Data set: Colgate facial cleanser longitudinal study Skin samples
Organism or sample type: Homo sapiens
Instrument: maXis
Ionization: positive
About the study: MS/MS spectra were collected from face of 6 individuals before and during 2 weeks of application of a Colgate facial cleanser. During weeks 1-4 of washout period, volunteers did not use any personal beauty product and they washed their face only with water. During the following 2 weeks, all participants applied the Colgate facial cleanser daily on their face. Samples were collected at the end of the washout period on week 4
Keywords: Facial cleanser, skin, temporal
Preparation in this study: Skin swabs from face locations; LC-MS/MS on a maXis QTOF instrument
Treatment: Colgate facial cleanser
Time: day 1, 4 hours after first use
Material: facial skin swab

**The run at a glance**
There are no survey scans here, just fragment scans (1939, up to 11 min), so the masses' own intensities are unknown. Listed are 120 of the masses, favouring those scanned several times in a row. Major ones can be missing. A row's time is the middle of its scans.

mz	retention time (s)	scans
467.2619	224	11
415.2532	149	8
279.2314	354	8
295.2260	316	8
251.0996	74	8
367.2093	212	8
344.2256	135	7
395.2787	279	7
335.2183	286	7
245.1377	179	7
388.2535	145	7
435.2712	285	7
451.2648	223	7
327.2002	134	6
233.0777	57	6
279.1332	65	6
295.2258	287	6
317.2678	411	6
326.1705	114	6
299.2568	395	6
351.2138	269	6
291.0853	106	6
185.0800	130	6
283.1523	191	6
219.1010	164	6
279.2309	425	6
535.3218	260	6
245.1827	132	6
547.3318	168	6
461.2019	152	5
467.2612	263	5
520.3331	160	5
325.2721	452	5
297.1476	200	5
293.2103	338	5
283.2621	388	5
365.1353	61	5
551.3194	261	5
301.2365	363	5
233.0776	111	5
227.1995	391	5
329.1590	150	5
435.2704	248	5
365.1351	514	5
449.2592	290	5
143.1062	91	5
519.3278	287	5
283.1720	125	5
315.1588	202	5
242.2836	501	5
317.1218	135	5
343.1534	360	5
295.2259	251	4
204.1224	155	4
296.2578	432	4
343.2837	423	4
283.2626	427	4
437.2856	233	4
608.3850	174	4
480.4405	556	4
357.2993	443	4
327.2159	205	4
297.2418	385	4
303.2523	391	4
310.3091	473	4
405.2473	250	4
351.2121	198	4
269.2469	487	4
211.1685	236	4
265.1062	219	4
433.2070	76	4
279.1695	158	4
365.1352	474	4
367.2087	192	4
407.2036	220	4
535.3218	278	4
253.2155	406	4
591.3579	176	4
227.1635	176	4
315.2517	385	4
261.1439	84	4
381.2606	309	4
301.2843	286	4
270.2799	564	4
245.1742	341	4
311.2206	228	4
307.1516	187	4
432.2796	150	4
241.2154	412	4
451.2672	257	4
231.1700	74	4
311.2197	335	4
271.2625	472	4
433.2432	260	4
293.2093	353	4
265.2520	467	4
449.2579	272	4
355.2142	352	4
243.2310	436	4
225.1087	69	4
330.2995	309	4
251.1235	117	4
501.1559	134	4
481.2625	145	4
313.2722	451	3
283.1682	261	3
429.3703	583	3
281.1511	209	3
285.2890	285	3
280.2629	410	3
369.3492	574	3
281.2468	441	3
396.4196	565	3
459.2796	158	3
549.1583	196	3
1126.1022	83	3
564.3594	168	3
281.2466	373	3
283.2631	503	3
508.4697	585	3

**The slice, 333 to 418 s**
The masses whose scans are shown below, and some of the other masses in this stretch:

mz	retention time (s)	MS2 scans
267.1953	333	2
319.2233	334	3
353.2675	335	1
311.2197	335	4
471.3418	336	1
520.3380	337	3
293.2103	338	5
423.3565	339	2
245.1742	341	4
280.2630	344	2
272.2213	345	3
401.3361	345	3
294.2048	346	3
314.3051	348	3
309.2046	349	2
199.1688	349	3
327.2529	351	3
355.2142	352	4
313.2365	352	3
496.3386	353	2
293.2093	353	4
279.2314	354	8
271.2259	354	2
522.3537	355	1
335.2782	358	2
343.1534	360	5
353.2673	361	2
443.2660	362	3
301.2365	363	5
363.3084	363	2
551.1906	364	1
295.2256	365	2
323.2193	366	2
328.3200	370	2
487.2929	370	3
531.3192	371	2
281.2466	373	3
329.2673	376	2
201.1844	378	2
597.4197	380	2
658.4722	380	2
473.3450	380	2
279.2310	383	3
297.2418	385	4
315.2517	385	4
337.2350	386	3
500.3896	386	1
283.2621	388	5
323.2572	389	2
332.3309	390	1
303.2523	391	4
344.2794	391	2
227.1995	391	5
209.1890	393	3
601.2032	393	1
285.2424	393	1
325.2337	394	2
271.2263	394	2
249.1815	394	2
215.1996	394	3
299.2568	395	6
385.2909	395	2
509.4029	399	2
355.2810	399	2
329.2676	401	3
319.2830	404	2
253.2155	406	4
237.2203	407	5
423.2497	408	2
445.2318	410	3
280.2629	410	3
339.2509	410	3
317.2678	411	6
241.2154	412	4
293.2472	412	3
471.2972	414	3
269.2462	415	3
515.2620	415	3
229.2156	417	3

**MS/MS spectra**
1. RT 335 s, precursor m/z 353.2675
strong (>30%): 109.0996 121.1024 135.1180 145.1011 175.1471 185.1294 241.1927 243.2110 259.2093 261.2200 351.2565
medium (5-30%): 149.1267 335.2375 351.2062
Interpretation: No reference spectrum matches. Formula: undetermined. Low-mass fragments fit 145.1011 C11H13+, 135.1180 C10H15+.

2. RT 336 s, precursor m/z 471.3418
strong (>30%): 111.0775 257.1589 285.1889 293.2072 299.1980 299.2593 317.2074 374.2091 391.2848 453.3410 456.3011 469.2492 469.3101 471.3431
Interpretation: Ion formula probably C30H47O4+. A better scan would help confirm this. Much of the strong signal is not assigned to this ion.

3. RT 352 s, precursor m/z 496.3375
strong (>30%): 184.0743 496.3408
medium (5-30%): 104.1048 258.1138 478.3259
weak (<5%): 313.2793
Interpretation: Tentative: LPC 16:0 (C24H51NO7P, [M]+). Class: lysophosphatidylcholine.
Peak assignments:
- 478.3259: C24H49NO6P+ (loss of H2O)
- 496.3408: C24H51NO7P+ (precursor)

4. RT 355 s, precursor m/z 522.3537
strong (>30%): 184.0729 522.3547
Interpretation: Ion formula C26H53NO7P+; adduct and structure open. Likely class: Glycerophospholipids.
Peak assignments:
- 184.0729: C5H15NO4P+
- 522.3547: C26H53NO7P+ (precursor)

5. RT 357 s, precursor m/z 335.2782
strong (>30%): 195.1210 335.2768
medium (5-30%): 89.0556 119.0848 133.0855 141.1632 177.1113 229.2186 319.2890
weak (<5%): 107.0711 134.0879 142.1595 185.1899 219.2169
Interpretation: Likely formula C18H38O5 ([M+H]+, ion C18H39O5+). Likely class: Organooxygen compounds.
Peak assignments:
- 107.0711: C4H11O3+
- 119.0848: C9H11+
- 141.1632: C10H21+
- 185.1899: C12H25O+
- 195.1210: C8H19O5+
- 335.2768: C18H39O5+ (precursor)
Candidates for C18H38O5 [M+H]+, with the chance of each:
- 2-[2-[2-(2-decoxyethoxy)ethoxy]ethoxy]ethanol, CCCCCCCCCCOCCOCCOCCOCCO: 0.38
- 2-[2-[2-[2-(2-methylnonoxy)ethoxy]ethoxy]ethoxy]ethanol, CCCCCCCC(C)COCCOCCOCCOCCO: 0.05
- 2-[2-[2-[2-(3-methylnonoxy)ethoxy]ethoxy]ethoxy]ethanol, CCCCCCC(C)CCOCCOCCOCCOCCO: 0.05
- none of these: 0.52

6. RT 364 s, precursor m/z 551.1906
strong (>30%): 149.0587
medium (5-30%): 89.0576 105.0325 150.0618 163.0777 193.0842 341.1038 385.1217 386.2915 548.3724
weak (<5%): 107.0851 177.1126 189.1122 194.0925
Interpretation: Likely formula C30H30O10 ([M+H]+, ion C30H31O10+). Likely class: Benzene and substituted derivatives.
Peak assignments:
- 105.0325: C7H5O+
- 107.0851: C8H11+
- 149.0587: C9H9O2+
- 177.1126: C8H17O4+
- 189.1122: C9H17O4+
- 193.0842: C11H13O3+
- 341.1038: C19H17O6+
- 385.1217: C28H17O2+
Candidates for C30H30O10 [M+H]+, with the chance of each:
- O=C(OCCOCCOC(=O)c1ccccc1C(=O)OCCOCCOC(=O)c1ccccc1)c1ccccc1 (in silico): 0.22
- none of these: 0.78

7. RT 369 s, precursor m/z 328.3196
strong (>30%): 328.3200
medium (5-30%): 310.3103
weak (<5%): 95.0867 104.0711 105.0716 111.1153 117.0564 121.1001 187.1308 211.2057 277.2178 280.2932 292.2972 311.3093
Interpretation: Ion formula C20H42NO2+; adduct and structure open.
Peak assignments:
- 95.0867: C7H11+
- 104.0711: C4H10NO2+
- 121.1001: C9H13+
- 211.2057: C14H27O+
- 292.2972: C20H38N+ (loss of 2 H2O)
- 310.3103: C20H40NO+ (loss of H2O)
- 328.3200: C20H42NO2+ (precursor)

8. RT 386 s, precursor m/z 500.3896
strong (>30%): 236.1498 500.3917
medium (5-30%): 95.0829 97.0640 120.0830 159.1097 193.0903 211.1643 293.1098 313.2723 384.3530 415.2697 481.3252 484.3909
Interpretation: Ion formula probably C28H54NO6+. A better scan would help confirm this.

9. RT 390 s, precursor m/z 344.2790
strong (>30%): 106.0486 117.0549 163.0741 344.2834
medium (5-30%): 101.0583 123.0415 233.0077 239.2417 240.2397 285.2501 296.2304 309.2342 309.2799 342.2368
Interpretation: Ion formula C19H38NO4+; adduct and structure open.
Peak assignments:
- 101.0583: C5H9O2+
- 106.0486: C3H8NO3+
- 117.0549: C5H9O3+
- 163.0741: C10H11O2+

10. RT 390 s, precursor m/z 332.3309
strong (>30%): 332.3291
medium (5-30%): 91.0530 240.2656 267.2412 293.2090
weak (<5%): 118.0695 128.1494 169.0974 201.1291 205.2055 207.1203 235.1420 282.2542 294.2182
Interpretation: [M]+ of C23H42N; a weak lead is Benzyl-dimethyl-tetradecylammonium, CCCCCCCCCCCCCC[N+](C)(C)Cc1ccccc1 or something close to it.

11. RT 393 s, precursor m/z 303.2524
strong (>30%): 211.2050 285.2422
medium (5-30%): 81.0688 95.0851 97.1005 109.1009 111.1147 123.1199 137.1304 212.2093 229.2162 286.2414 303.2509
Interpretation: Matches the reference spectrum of MG 14:0: C17H34O4, ion [M+H]+. Class: monoacylglycerol.
Peak assignments:
- 81.0688: C6H9+
- 95.0851: C7H11+
- 97.1005: C7H13+
- 109.1009: C8H13+
- 211.2050: C14H27O+ (loss of C3H8O3)
- 229.2162: C14H29O2+ (loss of C3H6O2)
- 285.2422: C17H33O3+ (loss of H2O)
- 303.2509: C17H35O4+ (precursor)

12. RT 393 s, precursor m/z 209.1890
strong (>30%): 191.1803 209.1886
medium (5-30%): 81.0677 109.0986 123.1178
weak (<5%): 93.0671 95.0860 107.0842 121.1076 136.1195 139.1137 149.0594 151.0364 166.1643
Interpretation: Ion formula C14H25O+; adduct and structure open. A better scan would help confirm this.
Peak assignments:
- 95.0860: C7H11+
- 107.0842: C8H11+
- 123.1178: C9H15+ (loss of C5H10O)
- 191.1803: C14H23+ (loss of H2O)
- 209.1886: C14H25O+ (precursor)

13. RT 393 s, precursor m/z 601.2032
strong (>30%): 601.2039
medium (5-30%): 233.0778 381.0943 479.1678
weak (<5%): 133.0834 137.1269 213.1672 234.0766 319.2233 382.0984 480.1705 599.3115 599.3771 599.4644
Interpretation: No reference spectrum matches. Formula: undetermined.

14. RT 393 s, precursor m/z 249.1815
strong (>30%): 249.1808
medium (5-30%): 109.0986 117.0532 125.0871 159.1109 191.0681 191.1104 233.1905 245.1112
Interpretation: Ion formula probably C14H26NaO2+. A better scan would help confirm this.

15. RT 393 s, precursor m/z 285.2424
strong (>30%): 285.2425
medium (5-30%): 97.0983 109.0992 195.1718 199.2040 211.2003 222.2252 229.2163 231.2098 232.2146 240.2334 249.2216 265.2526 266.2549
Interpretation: Ion formula probably C17H33O3+.

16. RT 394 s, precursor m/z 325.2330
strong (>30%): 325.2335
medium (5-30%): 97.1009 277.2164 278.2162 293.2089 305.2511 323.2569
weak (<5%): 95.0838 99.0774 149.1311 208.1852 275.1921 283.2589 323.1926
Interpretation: Comes out with scan 11, and together they fit one molecule, C17H34O4, as [M+H]+ there and [M+Na]+ here. So this ion is probably C17H34NaO4+.

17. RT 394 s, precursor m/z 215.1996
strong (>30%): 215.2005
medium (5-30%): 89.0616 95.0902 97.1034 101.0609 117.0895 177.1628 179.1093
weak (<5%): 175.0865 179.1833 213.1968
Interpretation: Ion formula probably C13H27O2+.

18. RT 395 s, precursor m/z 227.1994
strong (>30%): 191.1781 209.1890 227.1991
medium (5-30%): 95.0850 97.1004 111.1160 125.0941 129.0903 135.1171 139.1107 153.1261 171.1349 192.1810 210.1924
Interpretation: [M+H]+ of C14H26O2; a weak lead is delta-Tetradecalactone, CCCCCCCCCC1CCCC(=O)O1 or something close to it. Likely class: Lactones.
Peak assignments:
- 95.0850: C7H11+
- 97.1004: C7H13+
- 111.1160: C8H15+
- 129.0903: C7H13O2+ (loss of C7H14)
- 139.1107: C9H15O+ (loss of C5H12O)
- 153.1261: C10H17O+ (loss of C4H10O)
- 191.1781: C14H23+ (loss of 2 H2O)
- 209.1890: C14H25O+ (loss of H2O)
- 227.1991: C14H27O2+ (precursor)
Candidates for C14H26O2 [M+H]+, with the chance of each:
- delta-Tetradecalactone, CCCCCCCCCC1CCCC(=O)O1: 0.36
- gamma-Tetradecalactone, CCCCCCCCCCC1CCC(=O)O1: 0.07
- 8-heptyloxocan-2-one, CCCCCCCC1CCCCCC(=O)O1: 0.04
- none of these: 0.53

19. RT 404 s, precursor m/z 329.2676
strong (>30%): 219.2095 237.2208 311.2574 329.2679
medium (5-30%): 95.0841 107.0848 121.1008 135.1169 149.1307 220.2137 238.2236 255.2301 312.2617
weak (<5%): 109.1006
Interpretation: Likely the lipid MG 16:1 (C19H36O4, [M+H]+).
Peak assignments:
- 95.0841: C7H11+
- 107.0848: C8H11+
- 109.1006: C8H13+
- 121.1008: C9H13+
- 135.1169: C10H15+
- 219.2095: C16H27+
- 237.2208: C16H29O+ (loss of C3H8O3)
- 255.2301: C16H31O2+ (loss of C3H6O2)
- 311.2574: C19H35O3+ (loss of H2O)
- 329.2679: C19H37O4+ (precursor)

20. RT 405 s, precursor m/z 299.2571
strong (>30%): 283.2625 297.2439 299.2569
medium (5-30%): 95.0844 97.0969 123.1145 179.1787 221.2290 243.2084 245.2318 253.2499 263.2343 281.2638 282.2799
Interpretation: Ion formula C18H35O3+; adduct and structure open.

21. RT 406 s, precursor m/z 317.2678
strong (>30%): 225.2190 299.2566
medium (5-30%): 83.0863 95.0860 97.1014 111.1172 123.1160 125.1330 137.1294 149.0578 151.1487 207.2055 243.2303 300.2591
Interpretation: Likely the lipid MG 15:0 (C18H36O4, [M+H]+).
Peak assignments:
- 83.0863: C6H11+
- 95.0860: C7H11+
- 97.1014: C7H13+
- 111.1172: C8H15+
- 123.1160: C9H15+
- 125.1330: C9H17+
- 151.1487: C11H19+
- 243.2303: C15H31O2+ (loss of C3H6O2)
- 299.2566: C18H35O3+ (loss of H2O)

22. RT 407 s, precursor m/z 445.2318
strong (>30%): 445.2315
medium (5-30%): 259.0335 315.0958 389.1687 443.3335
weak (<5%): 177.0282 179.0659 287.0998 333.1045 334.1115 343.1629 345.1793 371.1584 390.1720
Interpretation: Ion formula probably C20H39NaO7P+. Likely class: Organic phosphonic acids and derivatives.
Peak assignments:
- 177.0282: C4H11NaO4P+
- 259.0335: C8H13NaO6P+
- 287.0998: C11H21NaO5P+
- 315.0958: C12H21NaO6P+
- 333.1045: C12H23NaO7P+
- 343.1629: C15H29NaO5P+
- 371.1584: C16H29NaO6P+ (loss of C4H10O)
- 389.1687: C16H31NaO7P+ (loss of C4H8)
- 445.2315: C20H39NaO7P+ (precursor)

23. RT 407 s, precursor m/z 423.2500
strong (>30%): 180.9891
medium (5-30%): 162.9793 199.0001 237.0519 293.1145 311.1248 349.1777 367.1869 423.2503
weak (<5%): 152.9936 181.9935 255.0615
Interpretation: Likely dibutyl 2-dibutoxyphosphorylbutanedioate, CCCCOC(=O)CC(C(=O)OCCCC)P(=O)(OCCCC)OCCCC (C20H39O7P, [M+H]+).
Peak assignments:
- 152.9936: C3H6O5P+
- 162.9793: C4H4O5P+
- 180.9891: C4H6O6P+
- 199.0001: C4H8O7P+
- 237.0519: C8H14O6P+
- 255.0615: C8H16O7P+
- 293.1145: C12H22O6P+
- 311.1248: C12H24O7P+
- 349.1777: C16H30O6P+ (loss of C4H10O)
- 367.1869: C16H32O7P+ (loss of C4H8)
- 423.2503: C20H40O7P+ (precursor)
Candidates for C20H39O7P [M+H]+, with the chance of each:
- dibutyl 2-dibutoxyphosphorylbutanedioate, CCCCOC(=O)CC(C(=O)OCCCC)P(=O)(OCCCC)OCCCC: 0.76
- none of these: 0.24

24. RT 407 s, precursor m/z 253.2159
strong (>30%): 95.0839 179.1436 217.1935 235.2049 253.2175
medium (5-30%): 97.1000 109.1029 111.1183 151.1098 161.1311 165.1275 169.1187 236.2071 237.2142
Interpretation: Likely formula C16H28O2 ([M+H]+, ion C16H29O2+). A better scan would help confirm this.
Peak assignments:
- 97.1000: C7H13+
- 165.1275: C11H17O+ (loss of C5H12O)
- 179.1436: C12H19O+ (loss of C4H10O)
- 217.1935: C16H25+ (loss of 2 H2O)
- 235.2049: C16H27O+ (loss of H2O)
- 253.2175: C16H29O2+ (precursor)

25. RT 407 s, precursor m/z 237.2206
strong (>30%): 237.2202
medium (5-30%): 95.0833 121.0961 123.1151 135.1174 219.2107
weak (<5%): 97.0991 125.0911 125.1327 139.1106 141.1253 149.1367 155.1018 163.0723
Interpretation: Likely formula C16H28O ([M+H]+, ion C16H29O+).

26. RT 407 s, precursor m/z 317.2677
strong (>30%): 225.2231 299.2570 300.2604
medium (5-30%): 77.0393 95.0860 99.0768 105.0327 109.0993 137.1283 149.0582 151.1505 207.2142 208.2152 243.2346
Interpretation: Ion formula C18H37O4+; adduct and structure open. A better scan would help confirm this.

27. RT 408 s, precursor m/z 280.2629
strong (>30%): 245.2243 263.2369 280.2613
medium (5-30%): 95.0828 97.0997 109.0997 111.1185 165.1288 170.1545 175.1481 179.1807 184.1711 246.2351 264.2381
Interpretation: A weak lead: FA 18:2 amide, C18H33NO, [M+H]+.
Peak assignments:
- 97.0997: C7H13+
- 109.0997: C8H13+
- 170.1545: C10H20NO+
- 245.2243: C18H29+ (loss of H2O + NH3)
- 263.2369: C18H31O+ (loss of NH3)
- 280.2613: C18H34NO+ (precursor)

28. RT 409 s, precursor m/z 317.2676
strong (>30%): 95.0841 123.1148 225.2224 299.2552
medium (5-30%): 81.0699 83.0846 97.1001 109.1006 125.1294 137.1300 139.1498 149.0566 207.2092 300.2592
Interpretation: Likely the lipid MG 15:0 (C18H36O4, [M+H]+).
Peak assignments:
- 81.0699: C6H9+
- 83.0846: C6H11+
- 95.0841: C7H11+
- 97.1001: C7H13+
- 109.1006: C8H13+
- 207.2092: C15H27+
- 225.2224: C15H29O+ (loss of C3H8O3)
- 299.2552: C18H35O3+ (loss of H2O)

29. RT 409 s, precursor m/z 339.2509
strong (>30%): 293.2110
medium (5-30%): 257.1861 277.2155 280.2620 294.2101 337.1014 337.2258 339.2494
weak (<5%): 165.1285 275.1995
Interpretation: Appears at about the same time as scan 21, and together they fit one molecule, C18H36O4, as [M+H]+ there and [M+Na]+ here. The ion is then C18H36NaO4+.

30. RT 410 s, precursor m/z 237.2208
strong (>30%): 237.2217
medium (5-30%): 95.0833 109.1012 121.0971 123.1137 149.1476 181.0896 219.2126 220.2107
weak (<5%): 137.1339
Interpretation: Ion formula C16H29O+; adduct and structure open. A better scan would help confirm this.

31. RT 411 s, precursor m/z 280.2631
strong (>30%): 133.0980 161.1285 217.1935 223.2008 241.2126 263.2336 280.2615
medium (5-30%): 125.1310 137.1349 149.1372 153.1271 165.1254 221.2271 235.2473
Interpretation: Ion formula probably C18H34NO+. Much of the strong signal is not assigned to this ion.

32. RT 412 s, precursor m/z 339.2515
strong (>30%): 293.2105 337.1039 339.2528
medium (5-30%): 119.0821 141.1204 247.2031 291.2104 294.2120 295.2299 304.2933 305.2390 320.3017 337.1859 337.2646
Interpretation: Elutes with scan 21, and the two masses fit one molecule, C18H36O4, as [M+H]+ there and [M+Na]+ here. So this ion is probably C18H36NaO4+.

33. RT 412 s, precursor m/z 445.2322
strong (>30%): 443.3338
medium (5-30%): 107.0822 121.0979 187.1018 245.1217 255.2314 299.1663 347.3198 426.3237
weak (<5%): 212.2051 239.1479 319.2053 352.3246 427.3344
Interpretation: Appears at about the same time as scan 23, and the two masses fit one molecule, C20H39O7P, as [M+H]+ there and [M+Na]+ here. So this ion is probably C20H39NaO7P+.

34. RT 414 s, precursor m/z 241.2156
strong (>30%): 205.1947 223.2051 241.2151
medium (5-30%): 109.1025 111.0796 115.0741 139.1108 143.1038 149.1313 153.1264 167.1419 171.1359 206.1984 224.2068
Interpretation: Likely formula C15H28O2 ([M+H]+, ion C15H29O2+). A better scan would help confirm this.
Peak assignments:
- 111.0796: C7H11O+
- 115.0741: C6H11O2+
- 139.1108: C9H15O+
- 153.1264: C10H17O+ (loss of C5H12O)
- 167.1419: C11H19O+ (loss of C4H10O)
- 205.1947: C15H25+ (loss of 2 H2O)
- 223.2051: C15H27O+ (loss of H2O)
- 241.2151: C15H29O2+ (precursor)

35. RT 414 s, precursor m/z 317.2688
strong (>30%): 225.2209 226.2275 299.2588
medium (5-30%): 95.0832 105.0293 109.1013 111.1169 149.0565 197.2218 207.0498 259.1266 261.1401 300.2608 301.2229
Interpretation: A weak lead: MG 15:0, C18H36O4, [M+H]+. A better scan would help confirm this.
Peak assignments:
- 109.1013: C8H13+
- 111.1169: C8H15+
- 225.2209: C15H29O+ (loss of C3H8O3)
- 299.2588: C18H35O3+ (loss of H2O)

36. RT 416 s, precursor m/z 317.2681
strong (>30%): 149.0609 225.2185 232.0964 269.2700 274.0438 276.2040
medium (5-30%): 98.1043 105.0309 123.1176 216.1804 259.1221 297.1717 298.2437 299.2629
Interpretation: Ion formula probably C18H37O4+. Much of the strong signal is not assigned to this ion.

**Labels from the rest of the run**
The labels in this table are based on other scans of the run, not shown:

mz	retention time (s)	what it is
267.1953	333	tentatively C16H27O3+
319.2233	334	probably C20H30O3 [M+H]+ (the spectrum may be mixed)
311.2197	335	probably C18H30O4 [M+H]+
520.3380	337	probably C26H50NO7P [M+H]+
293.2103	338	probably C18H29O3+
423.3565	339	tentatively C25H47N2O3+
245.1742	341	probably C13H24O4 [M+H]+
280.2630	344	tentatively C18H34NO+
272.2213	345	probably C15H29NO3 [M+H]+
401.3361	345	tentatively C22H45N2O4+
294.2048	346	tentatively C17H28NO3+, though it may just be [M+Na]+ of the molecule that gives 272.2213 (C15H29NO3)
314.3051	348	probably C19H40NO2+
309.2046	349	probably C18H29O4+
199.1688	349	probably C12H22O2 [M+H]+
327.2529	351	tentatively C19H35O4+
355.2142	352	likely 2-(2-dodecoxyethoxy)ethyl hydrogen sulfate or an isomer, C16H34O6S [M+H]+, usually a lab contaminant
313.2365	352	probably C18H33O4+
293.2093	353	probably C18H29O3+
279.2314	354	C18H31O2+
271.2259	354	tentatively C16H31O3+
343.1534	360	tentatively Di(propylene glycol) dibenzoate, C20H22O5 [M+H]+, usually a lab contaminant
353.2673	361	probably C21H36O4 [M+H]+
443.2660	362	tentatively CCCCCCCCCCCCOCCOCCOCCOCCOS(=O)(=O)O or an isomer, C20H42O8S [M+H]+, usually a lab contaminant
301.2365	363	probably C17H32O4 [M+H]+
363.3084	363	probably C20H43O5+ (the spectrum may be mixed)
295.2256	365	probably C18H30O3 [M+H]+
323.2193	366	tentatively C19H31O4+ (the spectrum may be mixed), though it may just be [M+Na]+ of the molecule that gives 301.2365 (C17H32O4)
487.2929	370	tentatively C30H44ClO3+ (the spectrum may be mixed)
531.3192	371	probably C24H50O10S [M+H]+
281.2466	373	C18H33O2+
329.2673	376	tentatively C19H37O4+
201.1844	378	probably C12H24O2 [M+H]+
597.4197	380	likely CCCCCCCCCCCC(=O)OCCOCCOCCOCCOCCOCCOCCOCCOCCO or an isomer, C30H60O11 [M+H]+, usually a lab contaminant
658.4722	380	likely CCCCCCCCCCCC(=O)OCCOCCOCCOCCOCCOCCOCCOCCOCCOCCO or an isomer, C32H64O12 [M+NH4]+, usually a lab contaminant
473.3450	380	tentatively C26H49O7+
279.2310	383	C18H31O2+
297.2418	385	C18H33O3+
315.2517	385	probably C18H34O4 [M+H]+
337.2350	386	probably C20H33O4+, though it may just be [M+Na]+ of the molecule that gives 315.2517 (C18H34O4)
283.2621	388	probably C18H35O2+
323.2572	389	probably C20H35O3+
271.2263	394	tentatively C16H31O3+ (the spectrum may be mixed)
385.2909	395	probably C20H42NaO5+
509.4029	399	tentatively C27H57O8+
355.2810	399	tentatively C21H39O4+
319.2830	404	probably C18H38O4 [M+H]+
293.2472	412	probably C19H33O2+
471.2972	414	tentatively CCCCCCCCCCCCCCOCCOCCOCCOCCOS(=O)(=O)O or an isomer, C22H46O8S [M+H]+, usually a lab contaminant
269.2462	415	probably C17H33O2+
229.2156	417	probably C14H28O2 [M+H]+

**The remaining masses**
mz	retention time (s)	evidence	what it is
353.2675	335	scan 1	unknown
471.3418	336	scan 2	tentatively C30H47O4+ (the spectrum may be mixed)
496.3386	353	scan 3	tentatively LPC 16:0 or an isomer, C24H51NO7P [M]+
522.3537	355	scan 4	C26H53NO7P+
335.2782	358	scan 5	probably C18H38O5 [M+H]+
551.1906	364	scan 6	probably C30H30O10 [M+H]+
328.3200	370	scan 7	C20H42NO2+
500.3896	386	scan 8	tentatively C28H54NO6+
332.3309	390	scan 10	tentatively Benzyl-dimethyl-tetradecylammonium or an isomer, C23H42N [M]+, usually a lab contaminant
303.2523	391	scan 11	putatively MG 14:0, C17H34O4 [M+H]+
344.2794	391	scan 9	C19H38NO4+
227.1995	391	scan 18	tentatively delta-Tetradecalactone or an isomer, C14H26O2 [M+H]+
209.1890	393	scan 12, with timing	probably [M+H-H2O]+ of the molecule that gives 227.1995 (tentatively delta-Tetradecalactone or an isomer)
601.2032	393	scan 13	unknown
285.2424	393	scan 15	tentatively C17H33O3+
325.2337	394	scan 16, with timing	probably [M+Na]+ of the molecule that gives 303.2523 (putatively MG 14:0)
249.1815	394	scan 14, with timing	probably [M+Na]+ of the molecule that gives 227.1995 (tentatively delta-Tetradecalactone or an isomer)
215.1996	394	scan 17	tentatively C13H27O2+
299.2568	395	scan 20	probably C18H35O3+
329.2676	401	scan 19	likely MG 16:1, C19H36O4 [M+H]+
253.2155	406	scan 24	probably C16H28O2 [M+H]+
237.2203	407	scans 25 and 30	probably C16H28O [M+H]+
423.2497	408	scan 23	likely dibutyl 2-dibutoxyphosphorylbutanedioate, C20H39O7P [M+H]+, usually a lab contaminant
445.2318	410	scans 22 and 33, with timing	probably [M+Na]+ of the molecule that gives 423.2497 (likely dibutyl 2-dibutoxyphosphorylbutanedioate), usually a lab contaminant
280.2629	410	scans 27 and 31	tentatively FA 18:2 amide, C18H33NO [M+H]+
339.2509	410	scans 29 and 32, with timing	probably [M+Na]+ of the molecule that gives 317.2678 (likely MG 15:0)
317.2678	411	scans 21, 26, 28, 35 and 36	likely MG 15:0, C18H36O4 [M+H]+
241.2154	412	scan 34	probably C15H28O2 [M+H]+
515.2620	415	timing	probably [M+2Na-H]+ of the molecule that gives 471.2972 (tentatively CCCCCCCCCCCCCCOCCOCCOCCOCCOS(=O)(=O)O or an isomer), usually a lab contaminant

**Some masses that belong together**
- At 391 s, 2 masses probably come from one molecule, putatively MG 14:0 (C17H34O4): 303.2523 [M+H]+ and 325.2337 [M+Na]+.
- At 391 s, 3 masses probably come from one molecule, tentatively delta-Tetradecalactone or an isomer (C14H26O2): 227.1995 [M+H]+, 249.1815 [M+Na]+ and 209.1890 [M+H-H2O]+.
- At 408 s, 2 masses probably come from one molecule, likely dibutyl 2-dibutoxyphosphorylbutanedioate (C20H39O7P), usually a lab contaminant: 423.2497 [M+H]+ and 445.2318 [M+Na]+.
- At 411 s, 2 masses probably come from one molecule, likely MG 15:0 (C18H36O4): 317.2678 [M+H]+ and 339.2509 [M+Na]+.
- At 414 s, 2 masses probably come from one molecule, tentatively CCCCCCCCCCCCCCOCCOCCOCCOCCOS(=O)(=O)O or an isomer (C22H46O8S), usually a lab contaminant: 471.2972 [M+H]+ and 515.2620 [M+2Na-H]+.